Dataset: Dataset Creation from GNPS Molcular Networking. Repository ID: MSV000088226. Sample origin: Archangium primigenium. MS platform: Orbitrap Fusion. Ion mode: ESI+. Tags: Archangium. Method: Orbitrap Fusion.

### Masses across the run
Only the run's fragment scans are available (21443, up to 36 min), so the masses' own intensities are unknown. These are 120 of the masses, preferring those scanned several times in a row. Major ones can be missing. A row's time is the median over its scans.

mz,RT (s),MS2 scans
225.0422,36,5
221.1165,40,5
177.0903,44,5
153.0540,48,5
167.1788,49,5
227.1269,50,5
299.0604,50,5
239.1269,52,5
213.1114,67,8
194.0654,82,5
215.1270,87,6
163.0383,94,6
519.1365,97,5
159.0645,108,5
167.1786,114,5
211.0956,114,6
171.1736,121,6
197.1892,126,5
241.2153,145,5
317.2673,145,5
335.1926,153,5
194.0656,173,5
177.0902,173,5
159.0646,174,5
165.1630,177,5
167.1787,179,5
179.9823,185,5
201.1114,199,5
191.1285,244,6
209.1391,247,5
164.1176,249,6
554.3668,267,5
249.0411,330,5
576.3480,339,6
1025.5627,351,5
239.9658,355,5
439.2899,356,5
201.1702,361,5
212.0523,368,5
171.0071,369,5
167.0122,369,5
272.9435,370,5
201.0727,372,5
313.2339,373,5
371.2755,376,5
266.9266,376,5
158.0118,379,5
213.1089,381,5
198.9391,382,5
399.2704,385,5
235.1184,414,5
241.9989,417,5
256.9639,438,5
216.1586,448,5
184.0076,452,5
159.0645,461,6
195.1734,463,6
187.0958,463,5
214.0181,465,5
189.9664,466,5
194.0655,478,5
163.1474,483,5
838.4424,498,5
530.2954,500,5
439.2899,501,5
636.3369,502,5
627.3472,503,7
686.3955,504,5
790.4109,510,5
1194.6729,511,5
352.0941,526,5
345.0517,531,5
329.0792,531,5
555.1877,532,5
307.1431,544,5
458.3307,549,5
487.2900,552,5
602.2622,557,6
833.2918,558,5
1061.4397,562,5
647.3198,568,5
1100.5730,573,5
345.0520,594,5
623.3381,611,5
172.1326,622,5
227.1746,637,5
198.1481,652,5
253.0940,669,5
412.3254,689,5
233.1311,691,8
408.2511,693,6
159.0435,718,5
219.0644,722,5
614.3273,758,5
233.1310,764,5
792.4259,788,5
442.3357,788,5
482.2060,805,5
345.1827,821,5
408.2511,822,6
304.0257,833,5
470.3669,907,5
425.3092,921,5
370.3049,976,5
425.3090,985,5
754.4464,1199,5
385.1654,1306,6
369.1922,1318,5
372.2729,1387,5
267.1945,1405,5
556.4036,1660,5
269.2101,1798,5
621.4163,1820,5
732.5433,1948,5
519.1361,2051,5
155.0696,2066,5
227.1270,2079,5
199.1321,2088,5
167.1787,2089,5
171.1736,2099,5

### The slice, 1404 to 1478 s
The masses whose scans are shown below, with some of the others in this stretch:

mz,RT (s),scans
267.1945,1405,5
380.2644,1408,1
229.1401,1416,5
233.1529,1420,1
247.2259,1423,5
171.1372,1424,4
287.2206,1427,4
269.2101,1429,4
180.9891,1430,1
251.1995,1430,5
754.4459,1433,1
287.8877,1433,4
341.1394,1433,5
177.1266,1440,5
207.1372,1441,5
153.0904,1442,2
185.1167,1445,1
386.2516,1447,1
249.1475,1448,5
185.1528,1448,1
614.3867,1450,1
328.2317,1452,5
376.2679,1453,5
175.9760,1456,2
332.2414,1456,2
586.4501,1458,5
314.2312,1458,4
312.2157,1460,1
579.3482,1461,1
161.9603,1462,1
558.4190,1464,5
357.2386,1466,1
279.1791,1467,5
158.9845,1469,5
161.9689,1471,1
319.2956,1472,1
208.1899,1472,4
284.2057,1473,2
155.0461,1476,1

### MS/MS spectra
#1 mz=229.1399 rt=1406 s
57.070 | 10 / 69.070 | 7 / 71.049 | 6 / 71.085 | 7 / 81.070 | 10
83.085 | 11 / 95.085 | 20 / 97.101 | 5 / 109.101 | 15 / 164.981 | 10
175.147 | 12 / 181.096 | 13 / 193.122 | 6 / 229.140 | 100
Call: Tentative composition C10H22NaO4+. Another ion of the same compound would help confirm this. Estimated probability 0.52.
Annotated peaks:
- 57.070 C4H9+
- 69.070 C5H9+
- 71.049 C4H7O+
- 71.085 C5H11+
- 81.070 C6H9+
- 83.085 C6H11+
- 95.085 C7H11+
- 97.101 C7H13+
- 109.101 C8H13+
- 229.140 C10H22NaO4+ (precursor)

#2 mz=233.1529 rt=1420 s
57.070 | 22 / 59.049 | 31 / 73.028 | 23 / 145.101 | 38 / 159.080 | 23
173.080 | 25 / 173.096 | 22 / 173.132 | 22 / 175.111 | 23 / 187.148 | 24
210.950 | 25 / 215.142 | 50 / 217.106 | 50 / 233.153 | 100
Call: The ion is C15H21O2+. Estimated probability 1.00.
Annotated peaks:
- 57.070 C4H9+
- 59.049 C3H7O+
- 73.028 C3H5O2+
- 145.101 C11H13+
- 159.080 C11H11O+
- 173.096 C12H13O+
- 173.132 C13H17+
- 175.111 C12H15O+
- 187.148 C14H19+
- 215.142 C15H19O+
- 233.153 C15H21O2+ (precursor)

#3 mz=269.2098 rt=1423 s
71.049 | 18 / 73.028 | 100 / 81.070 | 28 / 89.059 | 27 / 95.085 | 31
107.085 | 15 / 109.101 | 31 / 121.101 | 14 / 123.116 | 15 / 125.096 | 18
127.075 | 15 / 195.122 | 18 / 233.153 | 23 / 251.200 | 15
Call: C16H29O3+; most likely C16H28O3 as [M+H]+. No structure assigned. Estimated probability 0.78.
Annotated peaks:
- 71.049 C4H7O+
- 73.028 C3H5O2+
- 81.070 C6H9+
- 95.085 C7H11+
- 107.085 C8H11+
- 109.101 C8H13+
- 121.101 C9H13+
- 123.116 C9H15+
- 125.096 C8H13O+
- 127.075 C7H11O2+
- 251.200 C16H27O2+

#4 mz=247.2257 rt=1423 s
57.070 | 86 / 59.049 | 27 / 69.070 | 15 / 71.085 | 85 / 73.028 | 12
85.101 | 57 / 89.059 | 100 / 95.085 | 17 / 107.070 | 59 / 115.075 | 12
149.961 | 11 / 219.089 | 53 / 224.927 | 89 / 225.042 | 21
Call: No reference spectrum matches. Formula: undetermined. Fragments with one fitting formula: 107.070 C4H11O3+, 89.059 C4H9O2+, 85.101 C6H13+, 71.085 C5H11+, 59.049 C3H7O+, 57.070 C4H9+.

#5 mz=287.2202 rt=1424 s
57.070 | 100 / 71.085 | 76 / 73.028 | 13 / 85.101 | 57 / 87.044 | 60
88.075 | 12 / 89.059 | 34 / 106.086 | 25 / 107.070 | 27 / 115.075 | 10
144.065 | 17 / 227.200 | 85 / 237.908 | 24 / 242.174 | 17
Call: C16H31O4+; most likely C16H30O4 as [M+H]+. No structure assigned. Estimated probability 0.87.
Annotated peaks:
- 57.070 C4H9+
- 71.085 C5H11+
- 73.028 C3H5O2+
- 85.101 C6H13+
- 87.044 C4H7O2+
- 107.070 C4H11O3+
- 115.075 C6H11O2+
- 227.200 C14H27O2+

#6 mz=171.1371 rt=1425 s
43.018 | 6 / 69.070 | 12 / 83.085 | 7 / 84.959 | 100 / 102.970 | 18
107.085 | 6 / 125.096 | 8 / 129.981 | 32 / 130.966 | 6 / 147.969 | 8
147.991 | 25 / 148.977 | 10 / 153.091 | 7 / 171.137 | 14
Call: C10H19O2+; most likely C10H18O2 as [M+H]+. No structure assigned. Much of the strong signal is not assigned to this ion.

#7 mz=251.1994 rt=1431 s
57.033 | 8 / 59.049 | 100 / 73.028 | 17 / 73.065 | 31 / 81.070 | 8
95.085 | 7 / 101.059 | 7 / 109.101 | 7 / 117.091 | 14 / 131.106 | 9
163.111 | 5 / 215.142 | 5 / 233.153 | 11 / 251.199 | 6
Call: Appears at about the same time as scan 3, and together they fit one molecule, C16H28O3, as [M+H]+ there and [M+H-H2O]+ here. So this ion is probably C16H27O2+.
Annotated peaks:
- 57.033 C3H5O+
- 59.049 C3H7O+
- 73.028 C3H5O2+
- 73.065 C4H9O+
- 81.070 C6H9+
- 95.085 C7H11+
- 101.059 C5H9O2+
- 109.101 C8H13+
- 117.091 C6H13O2+
- 131.106 C7H15O2+
- 163.111 C11H15O+
- 251.199 C16H27O2+ (precursor)

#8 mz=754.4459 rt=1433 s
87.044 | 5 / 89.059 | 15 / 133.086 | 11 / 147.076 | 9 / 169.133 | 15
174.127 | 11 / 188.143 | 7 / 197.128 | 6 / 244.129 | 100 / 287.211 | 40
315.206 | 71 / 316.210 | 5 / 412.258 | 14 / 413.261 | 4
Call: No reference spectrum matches. Formula: undetermined. Fragments with one fitting formula: 174.127 C12H16N+, 169.133 C9H17N2O+, 147.076 C5H11N2O3+, 133.086 C6H13O3+, 89.059 C4H9O2+, 87.044 C4H7O2+.

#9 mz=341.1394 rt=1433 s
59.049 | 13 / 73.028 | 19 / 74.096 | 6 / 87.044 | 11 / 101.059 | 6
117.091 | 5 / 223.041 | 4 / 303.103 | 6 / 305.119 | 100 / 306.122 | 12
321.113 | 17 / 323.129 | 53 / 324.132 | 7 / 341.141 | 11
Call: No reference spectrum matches. Candidate ion formulas, none certain: C18H18FN4O2+, score 0.66; C19H22N2O2P+, score 0.34. Top candidate: [M+H]+ of C18H17FN4O2. Assuming C18H18FN4O2+: assigned ions: 323.129 C18H16FN4O+, 305.119 C18H14FN4+, 117.091 C6H13O2+, 101.059 C5H9O2+, 87.044 C4H7O2+, 74.096 C4H12N+, 73.028 C3H5O2+, 59.049 C3H7O+. Neutral losses: H2O to 323.129, 2 H2O to 305.119.

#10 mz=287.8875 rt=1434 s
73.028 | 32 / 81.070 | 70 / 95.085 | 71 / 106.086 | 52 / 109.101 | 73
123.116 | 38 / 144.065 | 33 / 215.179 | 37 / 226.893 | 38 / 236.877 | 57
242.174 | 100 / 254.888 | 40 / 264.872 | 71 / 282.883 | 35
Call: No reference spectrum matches. Formula: undetermined. Fragments with one fitting formula: 81.070 C6H9+, 73.028 C3H5O2+.

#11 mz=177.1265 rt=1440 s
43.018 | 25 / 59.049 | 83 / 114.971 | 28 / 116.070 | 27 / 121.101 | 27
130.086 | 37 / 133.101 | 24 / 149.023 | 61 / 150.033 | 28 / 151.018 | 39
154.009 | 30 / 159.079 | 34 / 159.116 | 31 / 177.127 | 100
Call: C12H17O+; most likely C12H16O as [M+H]+. No structure assigned.

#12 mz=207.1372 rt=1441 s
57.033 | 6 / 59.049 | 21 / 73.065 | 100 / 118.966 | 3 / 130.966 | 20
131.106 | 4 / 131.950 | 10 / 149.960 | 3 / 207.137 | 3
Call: Tentative composition C13H19O2+. Estimated probability 0.84.
Annotated peaks:
- 57.033 C3H5O+
- 59.049 C3H7O+
- 73.065 C4H9O+
- 207.137 C13H19O2+ (precursor)

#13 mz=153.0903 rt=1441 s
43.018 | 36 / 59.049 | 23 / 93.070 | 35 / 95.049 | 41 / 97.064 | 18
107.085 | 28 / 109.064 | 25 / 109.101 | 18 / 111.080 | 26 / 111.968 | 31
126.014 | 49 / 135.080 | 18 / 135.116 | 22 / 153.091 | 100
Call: C9H13O2+; most likely C9H12O2 as [M+H]+. No structure assigned. Estimated probability 0.94.
Annotated peaks:
- 43.018 C2H3O+
- 59.049 C3H7O+
- 93.070 C7H9+
- 95.049 C6H7O+
- 97.064 C6H9O+
- 107.085 C8H11+
- 109.064 C7H9O+
- 109.101 C8H13+
- 111.080 C7H11O+
- 135.080 C9H11O+
- 153.091 C9H13O2+ (precursor)

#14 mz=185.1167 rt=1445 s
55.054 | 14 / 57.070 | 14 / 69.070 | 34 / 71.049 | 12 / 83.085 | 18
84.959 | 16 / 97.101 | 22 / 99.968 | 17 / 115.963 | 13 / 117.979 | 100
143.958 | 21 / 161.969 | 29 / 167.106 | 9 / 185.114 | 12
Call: C10H17O3+; most likely C10H16O3 as [M+H]+. No structure assigned. Much of the strong signal is not assigned to this ion.

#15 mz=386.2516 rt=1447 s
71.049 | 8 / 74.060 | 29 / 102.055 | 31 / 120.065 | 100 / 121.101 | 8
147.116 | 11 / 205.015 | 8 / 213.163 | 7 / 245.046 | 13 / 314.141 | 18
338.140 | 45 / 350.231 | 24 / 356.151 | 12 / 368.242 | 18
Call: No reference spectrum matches. Formula: undetermined. Neutral losses: H2O to 368.242, 2 H2O to 350.231. Fragments with one fitting formula: 147.116 C11H15+, 121.101 C9H13+, 120.065 C4H10NO3+, 102.055 C4H8NO2+, 74.060 C3H8NO+, 71.049 C4H7O+.

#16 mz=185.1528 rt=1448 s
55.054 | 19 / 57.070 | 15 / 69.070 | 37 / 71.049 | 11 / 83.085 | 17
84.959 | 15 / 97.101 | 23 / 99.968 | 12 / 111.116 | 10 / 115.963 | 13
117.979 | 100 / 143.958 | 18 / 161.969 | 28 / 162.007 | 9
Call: C11H21O2+; most likely C11H20O2 as [M+H]+. No structure assigned. Much of the strong signal is not assigned to this ion.

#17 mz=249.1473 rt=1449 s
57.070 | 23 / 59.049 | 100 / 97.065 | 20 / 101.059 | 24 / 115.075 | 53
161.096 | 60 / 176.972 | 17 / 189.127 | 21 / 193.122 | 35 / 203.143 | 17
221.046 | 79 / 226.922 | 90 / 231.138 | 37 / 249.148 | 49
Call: C15H21O3+; most likely C15H20O3 as [M+H]+. No structure assigned. Estimated probability 0.90.
Annotated peaks:
- 57.070 C4H9+
- 59.049 C3H7O+
- 97.065 C6H9O+
- 101.059 C5H9O2+
- 115.075 C6H11O2+
- 161.096 C11H13O+
- 189.127 C13H17O+
- 193.122 C12H17O2+
- 203.143 C14H19O+
- 231.138 C15H19O2+
- 249.148 C15H21O3+ (precursor)

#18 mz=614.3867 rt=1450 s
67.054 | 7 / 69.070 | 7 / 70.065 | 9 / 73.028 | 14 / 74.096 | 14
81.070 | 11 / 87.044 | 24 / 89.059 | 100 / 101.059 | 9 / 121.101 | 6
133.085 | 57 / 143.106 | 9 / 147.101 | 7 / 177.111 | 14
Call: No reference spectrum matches. Candidate ion formulas, none certain: C32H56NO10+, score 0.63. Assuming C32H56NO10+: assigned ions: 177.111 C8H17O4+, 147.101 C7H15O3+, 143.106 C8H15O2+, 133.085 C6H13O3+, 121.101 C9H13+, 101.059 C5H9O2+, 89.059 C4H9O2+, 87.044 C4H7O2+, 81.070 C6H9+, 73.028 C3H5O2+, 69.070 C5H9+, 67.054 C5H7+.

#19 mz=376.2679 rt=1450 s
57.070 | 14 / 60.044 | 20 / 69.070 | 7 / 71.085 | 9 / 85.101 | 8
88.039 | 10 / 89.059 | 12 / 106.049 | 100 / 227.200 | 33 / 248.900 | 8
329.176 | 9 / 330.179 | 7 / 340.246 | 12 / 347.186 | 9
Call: C19H38NO6+; most likely C19H37NO6 as [M+H]+. No structure assigned. Estimated probability 0.98.
Annotated peaks:
- 57.070 C4H9+
- 60.044 C2H6NO+
- 69.070 C5H9+
- 71.085 C5H11+
- 85.101 C6H13+
- 88.039 C3H6NO2+
- 89.059 C4H9O2+
- 106.049 C3H8NO3+
- 227.200 C14H27O2+

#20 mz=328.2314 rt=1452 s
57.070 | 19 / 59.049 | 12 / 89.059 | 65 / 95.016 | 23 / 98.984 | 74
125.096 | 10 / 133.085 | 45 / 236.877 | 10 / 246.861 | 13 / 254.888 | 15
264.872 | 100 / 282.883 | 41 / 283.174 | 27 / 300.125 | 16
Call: Tentative composition C14H34NO7+. Much of the strong signal is not assigned to this ion.

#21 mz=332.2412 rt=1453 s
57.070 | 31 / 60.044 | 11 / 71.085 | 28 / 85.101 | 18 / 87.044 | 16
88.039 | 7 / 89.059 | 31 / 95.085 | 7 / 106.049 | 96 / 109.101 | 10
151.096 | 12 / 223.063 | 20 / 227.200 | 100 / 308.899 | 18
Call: C17H34NO5+; most likely C17H33NO5 as [M+H]+. No structure assigned. Estimated probability 0.96.
Annotated peaks:
- 57.070 C4H9+
- 60.044 C2H6NO+
- 71.085 C5H11+
- 85.101 C6H13+
- 87.044 C4H7O2+
- 88.039 C3H6NO2+
- 95.085 C7H11+
- 106.049 C3H8NO3+
- 109.101 C8H13+
- 151.096 C6H15O4+
- 227.200 C14H27O2+

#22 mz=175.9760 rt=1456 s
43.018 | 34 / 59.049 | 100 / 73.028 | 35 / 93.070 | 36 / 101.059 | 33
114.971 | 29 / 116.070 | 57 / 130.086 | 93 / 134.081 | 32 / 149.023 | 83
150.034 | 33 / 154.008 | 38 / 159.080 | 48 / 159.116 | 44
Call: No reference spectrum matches. Formula: undetermined. Fragments with one fitting formula: 43.018 C2H3O+.

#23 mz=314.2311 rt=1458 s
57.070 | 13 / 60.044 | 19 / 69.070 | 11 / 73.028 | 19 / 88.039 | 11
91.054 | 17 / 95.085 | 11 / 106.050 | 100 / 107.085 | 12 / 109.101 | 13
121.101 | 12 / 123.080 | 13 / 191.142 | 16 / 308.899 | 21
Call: The ion is C17H32NO4+. Estimated probability 1.00.
Annotated peaks:
- 57.070 C4H9+
- 60.044 C2H6NO+
- 69.070 C5H9+
- 73.028 C3H5O2+
- 88.039 C3H6NO2+
- 91.054 C7H7+
- 95.085 C7H11+
- 106.050 C3H8NO3+
- 107.085 C8H11+
- 109.101 C8H13+
- 121.101 C9H13+
- 123.080 C8H11O+

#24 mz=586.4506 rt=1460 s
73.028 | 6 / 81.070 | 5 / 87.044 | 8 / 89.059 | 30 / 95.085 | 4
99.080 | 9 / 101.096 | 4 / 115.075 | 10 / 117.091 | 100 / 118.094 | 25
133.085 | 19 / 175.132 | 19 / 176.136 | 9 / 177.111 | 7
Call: C29H64NO10+; most likely C29H60O10 as [M+NH4]+. No structure assigned. Estimated probability 0.94. Class: Organooxygen compounds.
Annotated peaks:
- 73.028 C3H5O2+
- 81.070 C6H9+
- 87.044 C4H7O2+
- 89.059 C4H9O2+
- 95.085 C7H11+
- 99.080 C6H11O+
- 101.096 C6H13O+
- 115.075 C6H11O2+
- 117.091 C6H13O2+
- 133.085 C6H13O3+
- 175.132 C9H19O3+
- 177.111 C8H17O4+

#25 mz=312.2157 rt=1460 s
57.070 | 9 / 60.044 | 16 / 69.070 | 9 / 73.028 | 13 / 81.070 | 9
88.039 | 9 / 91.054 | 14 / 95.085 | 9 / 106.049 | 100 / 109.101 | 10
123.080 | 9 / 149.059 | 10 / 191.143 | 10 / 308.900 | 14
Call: C17H30NO4+; most likely C17H29NO4 as [M+H]+. No structure assigned. Estimated probability 0.96. Class: Carboxylic acids and derivatives.
Annotated peaks:
- 57.070 C4H9+
- 60.044 C2H6NO+
- 69.070 C5H9+
- 73.028 C3H5O2+
- 81.070 C6H9+
- 88.039 C3H6NO2+
- 91.054 C7H7+
- 95.085 C7H11+
- 106.049 C3H8NO3+
- 109.101 C8H13+
- 123.080 C8H11O+
- 149.059 C9H9O2+
- 191.143 C13H19O+

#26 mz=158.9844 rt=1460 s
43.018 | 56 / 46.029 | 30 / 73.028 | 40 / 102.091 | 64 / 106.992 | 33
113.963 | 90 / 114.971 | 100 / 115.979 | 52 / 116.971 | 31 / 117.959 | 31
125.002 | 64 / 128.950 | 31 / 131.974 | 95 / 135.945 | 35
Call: Likely iron adduct ion: FeC3H7N2O2+. Estimated probability 0.97.

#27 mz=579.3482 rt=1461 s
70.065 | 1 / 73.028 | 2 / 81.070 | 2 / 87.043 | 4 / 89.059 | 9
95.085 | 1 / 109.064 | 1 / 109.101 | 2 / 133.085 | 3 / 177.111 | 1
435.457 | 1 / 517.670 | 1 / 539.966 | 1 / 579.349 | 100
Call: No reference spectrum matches. Formula: undetermined. Fragments with one fitting formula: 133.085 C6H13O3+, 109.101 C8H13+, 109.064 C7H9O+, 95.085 C7H11+, 89.059 C4H9O2+, 87.043 C4H7O2+, 81.070 C6H9+, 73.028 C3H5O2+, 70.065 C4H8N+.

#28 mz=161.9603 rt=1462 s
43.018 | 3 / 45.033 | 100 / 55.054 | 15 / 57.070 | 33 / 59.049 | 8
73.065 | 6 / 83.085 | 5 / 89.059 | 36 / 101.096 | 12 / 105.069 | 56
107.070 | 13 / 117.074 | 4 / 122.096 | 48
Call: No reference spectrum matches. Formula: undetermined.

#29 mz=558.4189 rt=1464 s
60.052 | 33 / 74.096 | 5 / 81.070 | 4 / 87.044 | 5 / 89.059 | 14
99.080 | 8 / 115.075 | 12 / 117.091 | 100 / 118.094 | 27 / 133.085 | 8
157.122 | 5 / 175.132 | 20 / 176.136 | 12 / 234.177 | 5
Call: Likely PPG (9), CC(O)COC(C)COC(C)COC(C)COC(C)COC(C)COC(C)COC(C)COC(C)CO or a close isomer (C27H56O10, [M+NH4]+). Estimated probability 0.71. Class: Organooxygen compounds.
Chance of each structure for C27H56O10 [M+NH4]+:
- 0.22 PPG (9), CC(O)COC(C)COC(C)COC(C)COC(C)COC(C)COC(C)COC(C)COC(C)CO
- 0.78 none of these
Annotated peaks:
- 81.070 C6H9+
- 87.044 C4H7O2+
- 89.059 C4H9O2+
- 99.080 C6H11O+
- 115.075 C6H11O2+
- 117.091 C6H13O2+
- 133.085 C6H13O3+
- 157.122 C9H17O2+
- 175.132 C9H19O3+

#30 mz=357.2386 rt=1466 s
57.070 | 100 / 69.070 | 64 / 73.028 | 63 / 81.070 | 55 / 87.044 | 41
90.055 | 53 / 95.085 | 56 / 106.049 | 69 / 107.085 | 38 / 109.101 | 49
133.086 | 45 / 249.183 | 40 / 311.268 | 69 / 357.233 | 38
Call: Tentatively Triethylene Glycol Monododecyl Ether, CCCCCCCCCCCCOCCOCCOCCO or a related isomer (C18H38O4, [M+K]+). Another ion of the same compound would help confirm this. Estimated probability 0.53.
Annotated peaks:
- 57.070 C4H9+
- 69.070 C5H9+
- 73.028 C3H5O2+
- 81.070 C6H9+
- 87.044 C4H7O2+
- 95.085 C7H11+
- 107.085 C8H11+
- 109.101 C8H13+

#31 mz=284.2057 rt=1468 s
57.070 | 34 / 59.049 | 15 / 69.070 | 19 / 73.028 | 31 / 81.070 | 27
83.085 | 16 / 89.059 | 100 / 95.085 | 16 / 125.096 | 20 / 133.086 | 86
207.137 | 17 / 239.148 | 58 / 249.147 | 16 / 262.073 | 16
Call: Tentative composition C12H30NO6+. The call may need more than this one scan. Estimated probability 0.77.
Chance of each structure for C12H26O6 [M+NH4]+:
- 0.39 3,6,9,12,15-Pentaoxaheptadecan-1-ol, CCOCCOCCOCCOCCOCCO
- 0.61 none of these
Annotated peaks:
- 57.070 C4H9+
- 59.049 C3H7O+
- 69.070 C5H9+
- 73.028 C3H5O2+
- 81.070 C6H9+
- 83.085 C6H11+
- 89.059 C4H9O2+
- 95.085 C7H11+
- 125.096 C8H13O+
- 133.086 C6H13O3+
- 239.148 C10H23O6+

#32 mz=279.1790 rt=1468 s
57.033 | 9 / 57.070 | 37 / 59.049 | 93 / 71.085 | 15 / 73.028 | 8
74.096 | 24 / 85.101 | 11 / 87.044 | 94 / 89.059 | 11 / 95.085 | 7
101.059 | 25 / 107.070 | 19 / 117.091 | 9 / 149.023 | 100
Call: The ion is C13H27O6+. Estimated probability 0.91.
Annotated peaks:
- 57.033 C3H5O+
- 57.070 C4H9+
- 59.049 C3H7O+
- 71.085 C5H11+
- 73.028 C3H5O2+
- 85.101 C6H13+
- 87.044 C4H7O2+
- 89.059 C4H9O2+
- 95.085 C7H11+
- 101.059 C5H9O2+
- 107.070 C4H11O3+
- 117.091 C6H13O2+

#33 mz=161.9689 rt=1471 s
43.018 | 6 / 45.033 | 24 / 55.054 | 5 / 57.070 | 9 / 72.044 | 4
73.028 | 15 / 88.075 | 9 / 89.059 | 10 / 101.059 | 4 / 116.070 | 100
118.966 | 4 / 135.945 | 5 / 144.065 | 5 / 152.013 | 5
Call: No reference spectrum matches. Formula: undetermined.

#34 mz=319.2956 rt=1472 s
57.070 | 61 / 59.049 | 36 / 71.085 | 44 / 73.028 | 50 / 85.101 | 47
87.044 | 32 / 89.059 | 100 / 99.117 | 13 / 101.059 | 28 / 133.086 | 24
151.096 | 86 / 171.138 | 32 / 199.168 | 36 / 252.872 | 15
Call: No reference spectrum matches. Formula: undetermined. Fragments with one fitting formula: 133.086 C6H13O3+, 101.059 C5H9O2+, 99.117 C7H15+, 89.059 C4H9O2+, 87.044 C4H7O2+, 85.101 C6H13+, 73.028 C3H5O2+, 71.085 C5H11+, 59.049 C3H7O+, 57.070 C4H9+.

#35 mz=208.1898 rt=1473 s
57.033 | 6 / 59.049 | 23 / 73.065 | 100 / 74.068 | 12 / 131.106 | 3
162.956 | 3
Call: C10H26NO3+; most likely C10H22O3 as [M+NH4]+. No structure assigned. Estimated probability 0.89. Class: Organooxygen compounds.
Annotated peaks:
- 57.033 C3H5O+
- 59.049 C3H7O+
- 73.065 C4H9O+

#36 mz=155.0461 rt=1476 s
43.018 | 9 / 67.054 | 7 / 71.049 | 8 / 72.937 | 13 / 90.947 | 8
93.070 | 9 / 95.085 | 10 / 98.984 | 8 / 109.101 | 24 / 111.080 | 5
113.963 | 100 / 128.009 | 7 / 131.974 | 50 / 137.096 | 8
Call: Tentative composition C4H12O4P+. Possibly formed in the source. Much of the strong signal is not assigned to this ion.

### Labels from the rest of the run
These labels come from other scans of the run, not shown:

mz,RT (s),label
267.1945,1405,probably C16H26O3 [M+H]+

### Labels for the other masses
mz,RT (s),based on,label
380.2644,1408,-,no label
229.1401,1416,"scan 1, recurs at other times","tentatively C10H22NaO4+ (perhaps background, or a peak's tail)"
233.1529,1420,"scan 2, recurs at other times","C15H21O2+ (perhaps background, or a peak's tail)"
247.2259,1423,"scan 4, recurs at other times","no label (perhaps background, or a peak's tail)"
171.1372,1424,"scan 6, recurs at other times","probably C10H18O2 [M+H]+ (the spectrum may be mixed) (perhaps background, or a peak's tail)"
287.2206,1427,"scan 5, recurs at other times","probably C16H30O4 [M+H]+ (perhaps background, or a peak's tail)"
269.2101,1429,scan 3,probably C16H28O3 [M+H]+
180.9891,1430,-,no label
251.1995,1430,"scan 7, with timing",probably [M+H-H2O]+ of the molecule that gives 269.2101 (C16H28O3)
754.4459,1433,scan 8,no label
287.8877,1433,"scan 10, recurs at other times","no label (perhaps background, or a peak's tail)"
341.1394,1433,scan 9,no label
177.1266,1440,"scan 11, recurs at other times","probably C12H16O [M+H]+ (perhaps background, or a peak's tail)"
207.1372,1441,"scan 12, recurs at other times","tentatively C13H19O2+ (perhaps background, or a peak's tail)"
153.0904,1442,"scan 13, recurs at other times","probably C9H12O2 [M+H]+ (perhaps background, or a peak's tail)"
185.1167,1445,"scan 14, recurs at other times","probably C10H16O3 [M+H]+ (the spectrum may be mixed) (perhaps background, or a peak's tail)"
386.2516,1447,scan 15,no label
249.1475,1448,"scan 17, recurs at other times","probably C15H20O3 [M+H]+ (perhaps background, or a peak's tail)"
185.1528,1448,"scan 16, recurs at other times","probably C11H20O2 [M+H]+ (the spectrum may be mixed) (perhaps background, or a peak's tail)"
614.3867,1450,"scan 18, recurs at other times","no label (perhaps background, or a peak's tail)"
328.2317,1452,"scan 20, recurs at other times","tentatively C14H34NO7+ (the spectrum may be mixed) (perhaps background, or a peak's tail)"
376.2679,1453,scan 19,probably C19H37NO6 [M+H]+
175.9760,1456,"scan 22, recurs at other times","no label (perhaps background, or a peak's tail)"
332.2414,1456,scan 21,probably C17H33NO5 [M+H]+
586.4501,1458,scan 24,probably C29H60O10 [M+NH4]+
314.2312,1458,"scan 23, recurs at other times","C17H32NO4+ (perhaps background, or a peak's tail)"
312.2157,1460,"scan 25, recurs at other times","probably C17H29NO4 [M+H]+ (perhaps background, or a peak's tail)"
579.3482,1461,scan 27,no label
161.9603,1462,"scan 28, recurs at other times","no label (perhaps background, or a peak's tail)"
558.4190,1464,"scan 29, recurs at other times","likely PPG (9) or an isomer, C27H56O10 [M+NH4]+, usually a lab contaminant (perhaps background, or a peak's tail)"
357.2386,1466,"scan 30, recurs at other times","tentatively Triethylene Glycol Monododecyl Ether or an isomer, C18H38O4 [M+K]+, usually a lab contaminant (perhaps background, or a peak's tail)"
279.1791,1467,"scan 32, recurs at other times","C13H27O6+ (perhaps background, or a peak's tail)"
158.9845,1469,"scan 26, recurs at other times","probably an iron adduct ion (perhaps background, or a peak's tail)"
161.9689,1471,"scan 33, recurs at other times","no label (perhaps background, or a peak's tail)"
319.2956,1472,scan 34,no label
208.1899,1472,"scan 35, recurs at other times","probably C10H22O3 [M+NH4]+ (perhaps background, or a peak's tail)"
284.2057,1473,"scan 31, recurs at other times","tentatively C12H30NO6+ (perhaps background, or a peak's tail)"
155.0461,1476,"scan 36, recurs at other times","tentatively C4H12O4P+ (the spectrum may be mixed) (perhaps background, or a peak's tail)"

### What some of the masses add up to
- At 1429 s, 2 masses probably come from one molecule, C16H28O3: 269.2101 [M+H]+ and 251.1995 [M+H-H2O]+.